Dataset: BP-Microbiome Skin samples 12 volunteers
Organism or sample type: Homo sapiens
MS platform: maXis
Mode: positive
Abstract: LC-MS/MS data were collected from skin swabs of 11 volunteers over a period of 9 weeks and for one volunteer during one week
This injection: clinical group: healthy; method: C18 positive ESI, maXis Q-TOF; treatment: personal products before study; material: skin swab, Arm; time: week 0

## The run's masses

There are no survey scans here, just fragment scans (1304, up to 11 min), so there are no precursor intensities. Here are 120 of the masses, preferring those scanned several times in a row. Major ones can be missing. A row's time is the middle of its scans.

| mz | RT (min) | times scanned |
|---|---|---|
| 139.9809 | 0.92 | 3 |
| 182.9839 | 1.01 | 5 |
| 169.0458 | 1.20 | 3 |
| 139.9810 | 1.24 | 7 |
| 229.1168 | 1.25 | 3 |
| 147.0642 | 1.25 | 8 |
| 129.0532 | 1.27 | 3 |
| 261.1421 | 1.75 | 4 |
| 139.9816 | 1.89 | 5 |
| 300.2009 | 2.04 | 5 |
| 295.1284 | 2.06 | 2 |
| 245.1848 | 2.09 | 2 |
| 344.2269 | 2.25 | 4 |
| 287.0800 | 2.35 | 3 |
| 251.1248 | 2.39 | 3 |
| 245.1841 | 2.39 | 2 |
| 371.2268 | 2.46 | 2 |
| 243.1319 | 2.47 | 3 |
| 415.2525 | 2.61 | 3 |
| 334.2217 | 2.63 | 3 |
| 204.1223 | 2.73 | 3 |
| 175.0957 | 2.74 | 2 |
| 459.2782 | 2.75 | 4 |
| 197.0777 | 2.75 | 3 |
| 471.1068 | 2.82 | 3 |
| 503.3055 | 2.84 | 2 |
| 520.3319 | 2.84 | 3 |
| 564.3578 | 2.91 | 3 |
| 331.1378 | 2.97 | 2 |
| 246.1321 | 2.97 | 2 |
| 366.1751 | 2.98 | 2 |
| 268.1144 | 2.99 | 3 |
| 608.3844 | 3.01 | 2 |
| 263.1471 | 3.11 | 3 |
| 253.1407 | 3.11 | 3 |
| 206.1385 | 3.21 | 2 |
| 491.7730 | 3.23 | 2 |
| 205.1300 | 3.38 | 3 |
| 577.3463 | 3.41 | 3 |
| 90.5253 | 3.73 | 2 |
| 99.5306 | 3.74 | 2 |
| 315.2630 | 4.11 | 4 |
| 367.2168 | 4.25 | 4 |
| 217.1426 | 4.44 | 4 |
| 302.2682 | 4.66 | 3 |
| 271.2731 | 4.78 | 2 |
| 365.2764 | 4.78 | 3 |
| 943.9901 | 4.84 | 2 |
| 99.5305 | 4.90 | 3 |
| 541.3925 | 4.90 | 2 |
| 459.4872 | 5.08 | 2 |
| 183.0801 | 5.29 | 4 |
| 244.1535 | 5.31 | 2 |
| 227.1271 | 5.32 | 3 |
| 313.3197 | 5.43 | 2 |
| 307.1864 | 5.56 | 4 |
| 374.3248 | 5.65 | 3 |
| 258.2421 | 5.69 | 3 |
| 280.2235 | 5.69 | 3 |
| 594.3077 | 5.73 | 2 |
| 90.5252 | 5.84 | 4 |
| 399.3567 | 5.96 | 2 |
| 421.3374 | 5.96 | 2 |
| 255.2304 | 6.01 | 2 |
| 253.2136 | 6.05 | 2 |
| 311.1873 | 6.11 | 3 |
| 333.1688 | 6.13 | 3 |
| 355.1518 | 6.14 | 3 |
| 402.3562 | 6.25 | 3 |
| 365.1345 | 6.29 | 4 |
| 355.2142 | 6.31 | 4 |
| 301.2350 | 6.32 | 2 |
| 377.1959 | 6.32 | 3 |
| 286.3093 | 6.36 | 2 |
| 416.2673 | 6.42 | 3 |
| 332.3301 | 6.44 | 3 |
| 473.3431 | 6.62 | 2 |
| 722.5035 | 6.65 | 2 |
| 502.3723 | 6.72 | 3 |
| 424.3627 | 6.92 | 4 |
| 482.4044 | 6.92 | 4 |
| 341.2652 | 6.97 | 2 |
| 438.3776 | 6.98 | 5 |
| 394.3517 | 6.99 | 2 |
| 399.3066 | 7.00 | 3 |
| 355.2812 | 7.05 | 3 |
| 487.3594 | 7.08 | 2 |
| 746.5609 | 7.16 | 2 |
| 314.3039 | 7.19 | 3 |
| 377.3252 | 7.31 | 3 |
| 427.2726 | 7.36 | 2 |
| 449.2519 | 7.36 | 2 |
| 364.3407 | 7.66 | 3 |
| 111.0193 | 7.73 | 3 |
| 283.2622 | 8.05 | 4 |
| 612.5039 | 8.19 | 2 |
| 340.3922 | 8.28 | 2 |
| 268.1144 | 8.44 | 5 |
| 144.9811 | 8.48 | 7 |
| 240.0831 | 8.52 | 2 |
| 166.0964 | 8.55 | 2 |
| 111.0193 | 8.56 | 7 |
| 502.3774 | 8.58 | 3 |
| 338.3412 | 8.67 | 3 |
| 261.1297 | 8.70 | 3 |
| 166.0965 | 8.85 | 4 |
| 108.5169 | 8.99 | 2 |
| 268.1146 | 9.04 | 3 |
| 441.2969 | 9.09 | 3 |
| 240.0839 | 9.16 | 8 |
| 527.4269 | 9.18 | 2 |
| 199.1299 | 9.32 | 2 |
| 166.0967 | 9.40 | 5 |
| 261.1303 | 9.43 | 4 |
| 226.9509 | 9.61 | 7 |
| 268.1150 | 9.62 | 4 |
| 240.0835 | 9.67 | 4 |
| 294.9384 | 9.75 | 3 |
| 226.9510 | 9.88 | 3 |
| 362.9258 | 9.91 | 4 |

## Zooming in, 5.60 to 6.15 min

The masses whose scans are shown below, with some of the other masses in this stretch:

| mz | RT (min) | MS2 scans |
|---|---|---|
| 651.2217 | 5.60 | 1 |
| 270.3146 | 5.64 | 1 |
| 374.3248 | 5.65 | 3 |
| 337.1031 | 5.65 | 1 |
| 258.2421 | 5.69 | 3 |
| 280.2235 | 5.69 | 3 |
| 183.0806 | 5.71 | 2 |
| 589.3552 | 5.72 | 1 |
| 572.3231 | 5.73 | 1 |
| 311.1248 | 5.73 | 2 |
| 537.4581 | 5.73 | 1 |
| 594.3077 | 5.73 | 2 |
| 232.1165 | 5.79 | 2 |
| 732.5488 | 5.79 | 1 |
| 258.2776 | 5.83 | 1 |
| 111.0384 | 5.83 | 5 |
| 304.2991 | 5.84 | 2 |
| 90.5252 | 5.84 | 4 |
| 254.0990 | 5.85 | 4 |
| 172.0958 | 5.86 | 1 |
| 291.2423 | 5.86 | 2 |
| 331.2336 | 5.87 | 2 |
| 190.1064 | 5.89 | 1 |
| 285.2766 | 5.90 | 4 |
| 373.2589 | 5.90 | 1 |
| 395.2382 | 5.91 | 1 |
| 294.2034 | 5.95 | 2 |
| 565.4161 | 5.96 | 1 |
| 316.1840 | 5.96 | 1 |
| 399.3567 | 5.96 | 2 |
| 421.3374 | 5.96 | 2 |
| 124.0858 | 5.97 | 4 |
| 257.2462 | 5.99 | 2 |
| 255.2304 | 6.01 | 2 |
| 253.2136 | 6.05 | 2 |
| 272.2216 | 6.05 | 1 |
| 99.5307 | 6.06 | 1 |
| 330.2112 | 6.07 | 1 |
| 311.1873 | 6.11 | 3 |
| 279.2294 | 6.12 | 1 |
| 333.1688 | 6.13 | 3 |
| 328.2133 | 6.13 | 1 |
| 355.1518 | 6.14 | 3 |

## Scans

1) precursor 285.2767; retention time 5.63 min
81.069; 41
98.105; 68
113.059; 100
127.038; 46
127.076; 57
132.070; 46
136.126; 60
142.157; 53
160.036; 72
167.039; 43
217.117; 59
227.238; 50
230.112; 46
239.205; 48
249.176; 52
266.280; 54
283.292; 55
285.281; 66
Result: Tentative composition C18H37O2+. A better scan would help confirm this. Much of the strong signal is not assigned to this ion.

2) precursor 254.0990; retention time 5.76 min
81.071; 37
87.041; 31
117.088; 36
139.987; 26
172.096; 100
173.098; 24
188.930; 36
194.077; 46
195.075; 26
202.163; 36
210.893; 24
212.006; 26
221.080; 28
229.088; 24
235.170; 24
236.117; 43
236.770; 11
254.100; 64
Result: Precursor loses C2H4O2 to 194.077. Tentative composition C10H17NNaO5+. Another ion of the same compound would help confirm this.

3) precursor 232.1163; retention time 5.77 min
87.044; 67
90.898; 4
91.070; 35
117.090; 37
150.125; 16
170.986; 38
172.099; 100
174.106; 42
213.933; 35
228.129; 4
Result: The ion is C10H18NO5+. A better scan would help confirm this. Much of the strong signal is not assigned to this ion.

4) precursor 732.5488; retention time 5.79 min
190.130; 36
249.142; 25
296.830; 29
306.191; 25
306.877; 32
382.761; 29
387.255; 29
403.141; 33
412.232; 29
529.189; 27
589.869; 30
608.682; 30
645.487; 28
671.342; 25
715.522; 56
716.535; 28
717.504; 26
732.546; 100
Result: Precursor loses NH3 to 715.522. Tentative composition C36H78NO13+. Another ion of the same compound would help confirm this. Much of the strong signal is not assigned to this ion.

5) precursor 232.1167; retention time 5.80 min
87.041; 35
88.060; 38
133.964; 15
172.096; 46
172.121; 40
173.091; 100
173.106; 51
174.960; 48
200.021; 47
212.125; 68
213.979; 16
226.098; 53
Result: Precursor loses C2H4O2 to 172.096. Tentative composition C10H18NO5+. A better scan would help confirm this. Much of the strong signal is not assigned to this ion.

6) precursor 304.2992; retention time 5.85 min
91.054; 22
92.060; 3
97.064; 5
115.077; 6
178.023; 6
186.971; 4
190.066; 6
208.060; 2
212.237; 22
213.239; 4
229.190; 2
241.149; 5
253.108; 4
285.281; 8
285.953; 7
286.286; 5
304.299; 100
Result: The ion is C21H38N+.

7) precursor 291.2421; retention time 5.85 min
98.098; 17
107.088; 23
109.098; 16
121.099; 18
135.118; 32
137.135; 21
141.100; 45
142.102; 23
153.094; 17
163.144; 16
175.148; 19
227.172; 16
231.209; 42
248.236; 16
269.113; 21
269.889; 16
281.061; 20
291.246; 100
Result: Precursor loses HNCO to 248.236. Fragments with one fitting formula: 135.118 C10H15+. No confident formula. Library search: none.

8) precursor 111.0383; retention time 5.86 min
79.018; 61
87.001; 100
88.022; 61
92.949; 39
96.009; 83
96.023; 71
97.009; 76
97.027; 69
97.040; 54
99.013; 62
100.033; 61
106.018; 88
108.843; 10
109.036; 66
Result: No confident formula. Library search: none.

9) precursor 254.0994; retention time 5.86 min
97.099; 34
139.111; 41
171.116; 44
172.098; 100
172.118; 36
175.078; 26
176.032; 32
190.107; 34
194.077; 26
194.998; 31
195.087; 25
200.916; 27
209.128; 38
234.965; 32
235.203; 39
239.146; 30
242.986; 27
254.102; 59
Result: Precursor loses C2H4O2 to 194.077. Fragments with one fitting formula: 172.118 C6H14N5O+. No confident formula. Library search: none.

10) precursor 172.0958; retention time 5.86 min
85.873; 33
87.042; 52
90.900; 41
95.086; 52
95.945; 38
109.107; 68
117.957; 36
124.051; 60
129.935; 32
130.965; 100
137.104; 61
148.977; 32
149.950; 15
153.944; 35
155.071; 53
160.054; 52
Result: Tentative composition C8H14NO3+. A better scan would help confirm this. Much of the strong signal is not assigned to this ion.

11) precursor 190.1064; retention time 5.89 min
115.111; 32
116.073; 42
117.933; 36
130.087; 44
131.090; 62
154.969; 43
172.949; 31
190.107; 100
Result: Tentative composition C8H16NO4+. A better scan would help confirm this.

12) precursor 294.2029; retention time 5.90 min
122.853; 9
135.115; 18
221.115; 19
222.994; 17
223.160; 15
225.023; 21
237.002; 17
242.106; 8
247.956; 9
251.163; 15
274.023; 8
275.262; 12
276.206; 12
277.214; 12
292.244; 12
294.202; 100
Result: The ion is C15H29NNaO3+. Another ion of the same compound would help confirm this.

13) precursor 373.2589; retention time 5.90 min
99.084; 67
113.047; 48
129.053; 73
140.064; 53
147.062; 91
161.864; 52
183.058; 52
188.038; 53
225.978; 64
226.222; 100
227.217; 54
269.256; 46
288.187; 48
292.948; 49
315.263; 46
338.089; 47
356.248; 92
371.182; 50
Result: Tentative composition C20H37O6+. A better scan would help confirm this. Much of the strong signal is not assigned to this ion.

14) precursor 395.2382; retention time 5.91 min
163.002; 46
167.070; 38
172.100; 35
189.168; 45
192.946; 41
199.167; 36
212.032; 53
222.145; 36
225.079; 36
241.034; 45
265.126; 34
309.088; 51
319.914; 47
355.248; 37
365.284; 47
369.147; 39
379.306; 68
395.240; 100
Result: Tentative composition C20H36NaO6+. Another ion of the same compound would help confirm this. Much of the strong signal is not assigned to this ion.

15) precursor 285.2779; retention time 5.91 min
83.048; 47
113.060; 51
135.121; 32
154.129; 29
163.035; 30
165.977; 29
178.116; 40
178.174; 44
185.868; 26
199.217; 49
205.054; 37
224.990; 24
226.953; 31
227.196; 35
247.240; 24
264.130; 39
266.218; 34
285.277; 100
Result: Tentative composition C18H37O2+. A better scan would help confirm this. Much of the strong signal is not assigned to this ion.

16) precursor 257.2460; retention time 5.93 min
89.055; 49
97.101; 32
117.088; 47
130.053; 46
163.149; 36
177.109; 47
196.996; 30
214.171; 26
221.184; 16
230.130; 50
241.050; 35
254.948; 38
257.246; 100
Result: Tentative composition C16H33O2+. A better scan would help confirm this.

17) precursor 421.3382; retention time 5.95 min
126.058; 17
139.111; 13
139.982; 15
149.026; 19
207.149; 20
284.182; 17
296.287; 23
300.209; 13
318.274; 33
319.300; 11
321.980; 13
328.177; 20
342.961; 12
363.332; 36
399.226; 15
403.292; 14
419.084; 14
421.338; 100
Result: Tentative composition C23H46N2NaO3+. A better scan would help confirm this.

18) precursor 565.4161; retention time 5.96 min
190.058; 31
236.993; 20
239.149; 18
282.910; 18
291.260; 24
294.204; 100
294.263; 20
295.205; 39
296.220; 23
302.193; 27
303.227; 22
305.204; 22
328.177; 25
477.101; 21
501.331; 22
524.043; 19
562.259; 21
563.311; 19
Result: Tentative composition C30H58N2NaO6+. Another ion of the same compound would help confirm this.

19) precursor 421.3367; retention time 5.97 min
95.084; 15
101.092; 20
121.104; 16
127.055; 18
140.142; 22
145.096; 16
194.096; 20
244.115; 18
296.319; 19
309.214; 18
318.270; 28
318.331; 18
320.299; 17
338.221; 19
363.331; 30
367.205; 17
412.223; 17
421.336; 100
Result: Tentative composition C23H46N2NaO3+. A better scan would help confirm this.

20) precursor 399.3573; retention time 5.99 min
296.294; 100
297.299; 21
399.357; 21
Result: Likely pendecamaine, CCCCCCCCCCCCCCCC(=O)NCCC[N+](C)(C)CC(=O)[O-] or a close isomer (C23H46N2O3, [M+H]+). A better scan would help confirm this.

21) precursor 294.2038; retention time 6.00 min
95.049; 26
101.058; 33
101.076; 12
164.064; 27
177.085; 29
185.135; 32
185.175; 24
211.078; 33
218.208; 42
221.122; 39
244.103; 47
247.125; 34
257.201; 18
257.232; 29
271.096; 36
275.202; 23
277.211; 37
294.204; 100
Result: The ion is C15H29NNaO3+. Another ion of the same compound would help confirm this. Much of the strong signal is not assigned to this ion.

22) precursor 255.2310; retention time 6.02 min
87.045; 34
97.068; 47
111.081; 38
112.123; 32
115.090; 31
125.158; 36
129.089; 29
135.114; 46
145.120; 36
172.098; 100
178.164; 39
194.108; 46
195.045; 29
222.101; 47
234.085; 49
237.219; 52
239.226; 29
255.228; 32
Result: Precursor loses H2O to 237.219. Tentative composition C16H31O2+. A better scan would help confirm this. Much of the strong signal is not assigned to this ion.

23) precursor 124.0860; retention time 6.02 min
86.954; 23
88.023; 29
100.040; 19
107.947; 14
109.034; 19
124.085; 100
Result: The ion is C6H10N3+. A better scan would help confirm this.

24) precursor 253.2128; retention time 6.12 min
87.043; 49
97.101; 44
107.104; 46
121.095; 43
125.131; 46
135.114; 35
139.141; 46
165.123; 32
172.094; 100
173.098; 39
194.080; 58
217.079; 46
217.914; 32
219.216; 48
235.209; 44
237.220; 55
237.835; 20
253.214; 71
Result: Fragments with one fitting formula: 125.131 C9H17+, 87.043 C4H7O2+. No confident formula. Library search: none.

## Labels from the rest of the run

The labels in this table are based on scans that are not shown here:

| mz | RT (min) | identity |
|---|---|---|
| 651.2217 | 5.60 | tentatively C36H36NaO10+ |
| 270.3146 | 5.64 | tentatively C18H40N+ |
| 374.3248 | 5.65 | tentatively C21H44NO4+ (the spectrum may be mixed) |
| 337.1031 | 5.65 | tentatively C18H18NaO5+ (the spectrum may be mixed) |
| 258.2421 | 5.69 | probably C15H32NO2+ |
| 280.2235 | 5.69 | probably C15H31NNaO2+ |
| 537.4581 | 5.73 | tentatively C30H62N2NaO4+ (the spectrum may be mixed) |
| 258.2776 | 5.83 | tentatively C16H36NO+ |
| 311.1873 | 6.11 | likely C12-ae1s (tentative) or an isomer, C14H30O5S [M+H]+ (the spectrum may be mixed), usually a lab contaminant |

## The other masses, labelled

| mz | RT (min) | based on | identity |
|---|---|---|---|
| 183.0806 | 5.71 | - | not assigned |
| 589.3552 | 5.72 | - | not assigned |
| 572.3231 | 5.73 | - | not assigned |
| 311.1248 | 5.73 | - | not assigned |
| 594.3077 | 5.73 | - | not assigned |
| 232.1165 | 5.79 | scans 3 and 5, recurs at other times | probably C10H18NO5+ (the spectrum may be mixed) (perhaps background, or a peak's tail) |
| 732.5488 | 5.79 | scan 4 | tentatively C36H78NO13+ (the spectrum may be mixed) |
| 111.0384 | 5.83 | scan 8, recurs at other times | not assigned (perhaps background, or a peak's tail) |
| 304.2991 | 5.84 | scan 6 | probably C21H38N+ |
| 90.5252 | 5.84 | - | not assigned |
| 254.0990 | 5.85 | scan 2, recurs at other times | tentatively C10H17NNaO5+ (perhaps background, or a peak's tail) |
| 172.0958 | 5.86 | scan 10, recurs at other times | tentatively C8H14NO3+ (the spectrum may be mixed) (perhaps background, or a peak's tail) |
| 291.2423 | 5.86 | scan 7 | not assigned |
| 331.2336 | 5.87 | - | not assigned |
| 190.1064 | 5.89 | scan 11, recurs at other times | tentatively C8H16NO4+ (perhaps background, or a peak's tail) |
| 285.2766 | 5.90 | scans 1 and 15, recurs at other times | tentatively C18H37O2+ (the spectrum may be mixed) (perhaps background, or a peak's tail) |
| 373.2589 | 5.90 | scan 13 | tentatively C20H37O6+ (the spectrum may be mixed) |
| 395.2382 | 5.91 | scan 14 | tentatively C20H36NaO6+ (the spectrum may be mixed) |
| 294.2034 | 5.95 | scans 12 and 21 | probably C15H29NNaO3+ |
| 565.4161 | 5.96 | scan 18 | tentatively C30H58N2NaO6+ |
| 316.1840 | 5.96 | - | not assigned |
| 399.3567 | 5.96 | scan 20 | likely pendecamaine or an isomer, C23H46N2O3 [M+H]+, usually a lab contaminant |
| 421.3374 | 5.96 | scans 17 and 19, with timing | probably [M+Na]+ of the molecule that gives 399.3567 (likely pendecamaine or an isomer), usually a lab contaminant |
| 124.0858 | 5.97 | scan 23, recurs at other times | probably C6H10N3+ (perhaps background, or a peak's tail) |
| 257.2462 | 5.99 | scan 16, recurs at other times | tentatively C16H33O2+ (perhaps background, or a peak's tail) |
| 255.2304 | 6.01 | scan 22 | tentatively C16H31O2+ (the spectrum may be mixed) |
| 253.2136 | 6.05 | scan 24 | not assigned |
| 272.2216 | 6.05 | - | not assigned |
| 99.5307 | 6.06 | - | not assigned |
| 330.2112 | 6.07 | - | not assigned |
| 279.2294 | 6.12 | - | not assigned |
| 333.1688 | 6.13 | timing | probably [M+Na]+ of the molecule that gives 311.1873 (likely C12-ae1s (tentative) or an isomer), usually a lab contaminant |
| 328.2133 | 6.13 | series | probably an ethoxylated polymer, in a series with steps of C2H4O |
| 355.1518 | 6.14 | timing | probably [M+2Na-H]+ of the molecule that gives 311.1873 (likely C12-ae1s (tentative) or an isomer), usually a lab contaminant |

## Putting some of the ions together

- At 5.96 min, 2 masses probably come from one molecule, likely pendecamaine or an isomer (C23H46N2O3), usually a lab contaminant: 399.3567 [M+H]+ and 421.3374 [M+Na]+.
- At 6.11 min, 3 masses probably come from one molecule, likely C12-ae1s (tentative) or an isomer (C14H30O5S), usually a lab contaminant: 311.1873 [M+H]+, 333.1688 [M+Na]+ and 355.1518 [M+2Na-H]+.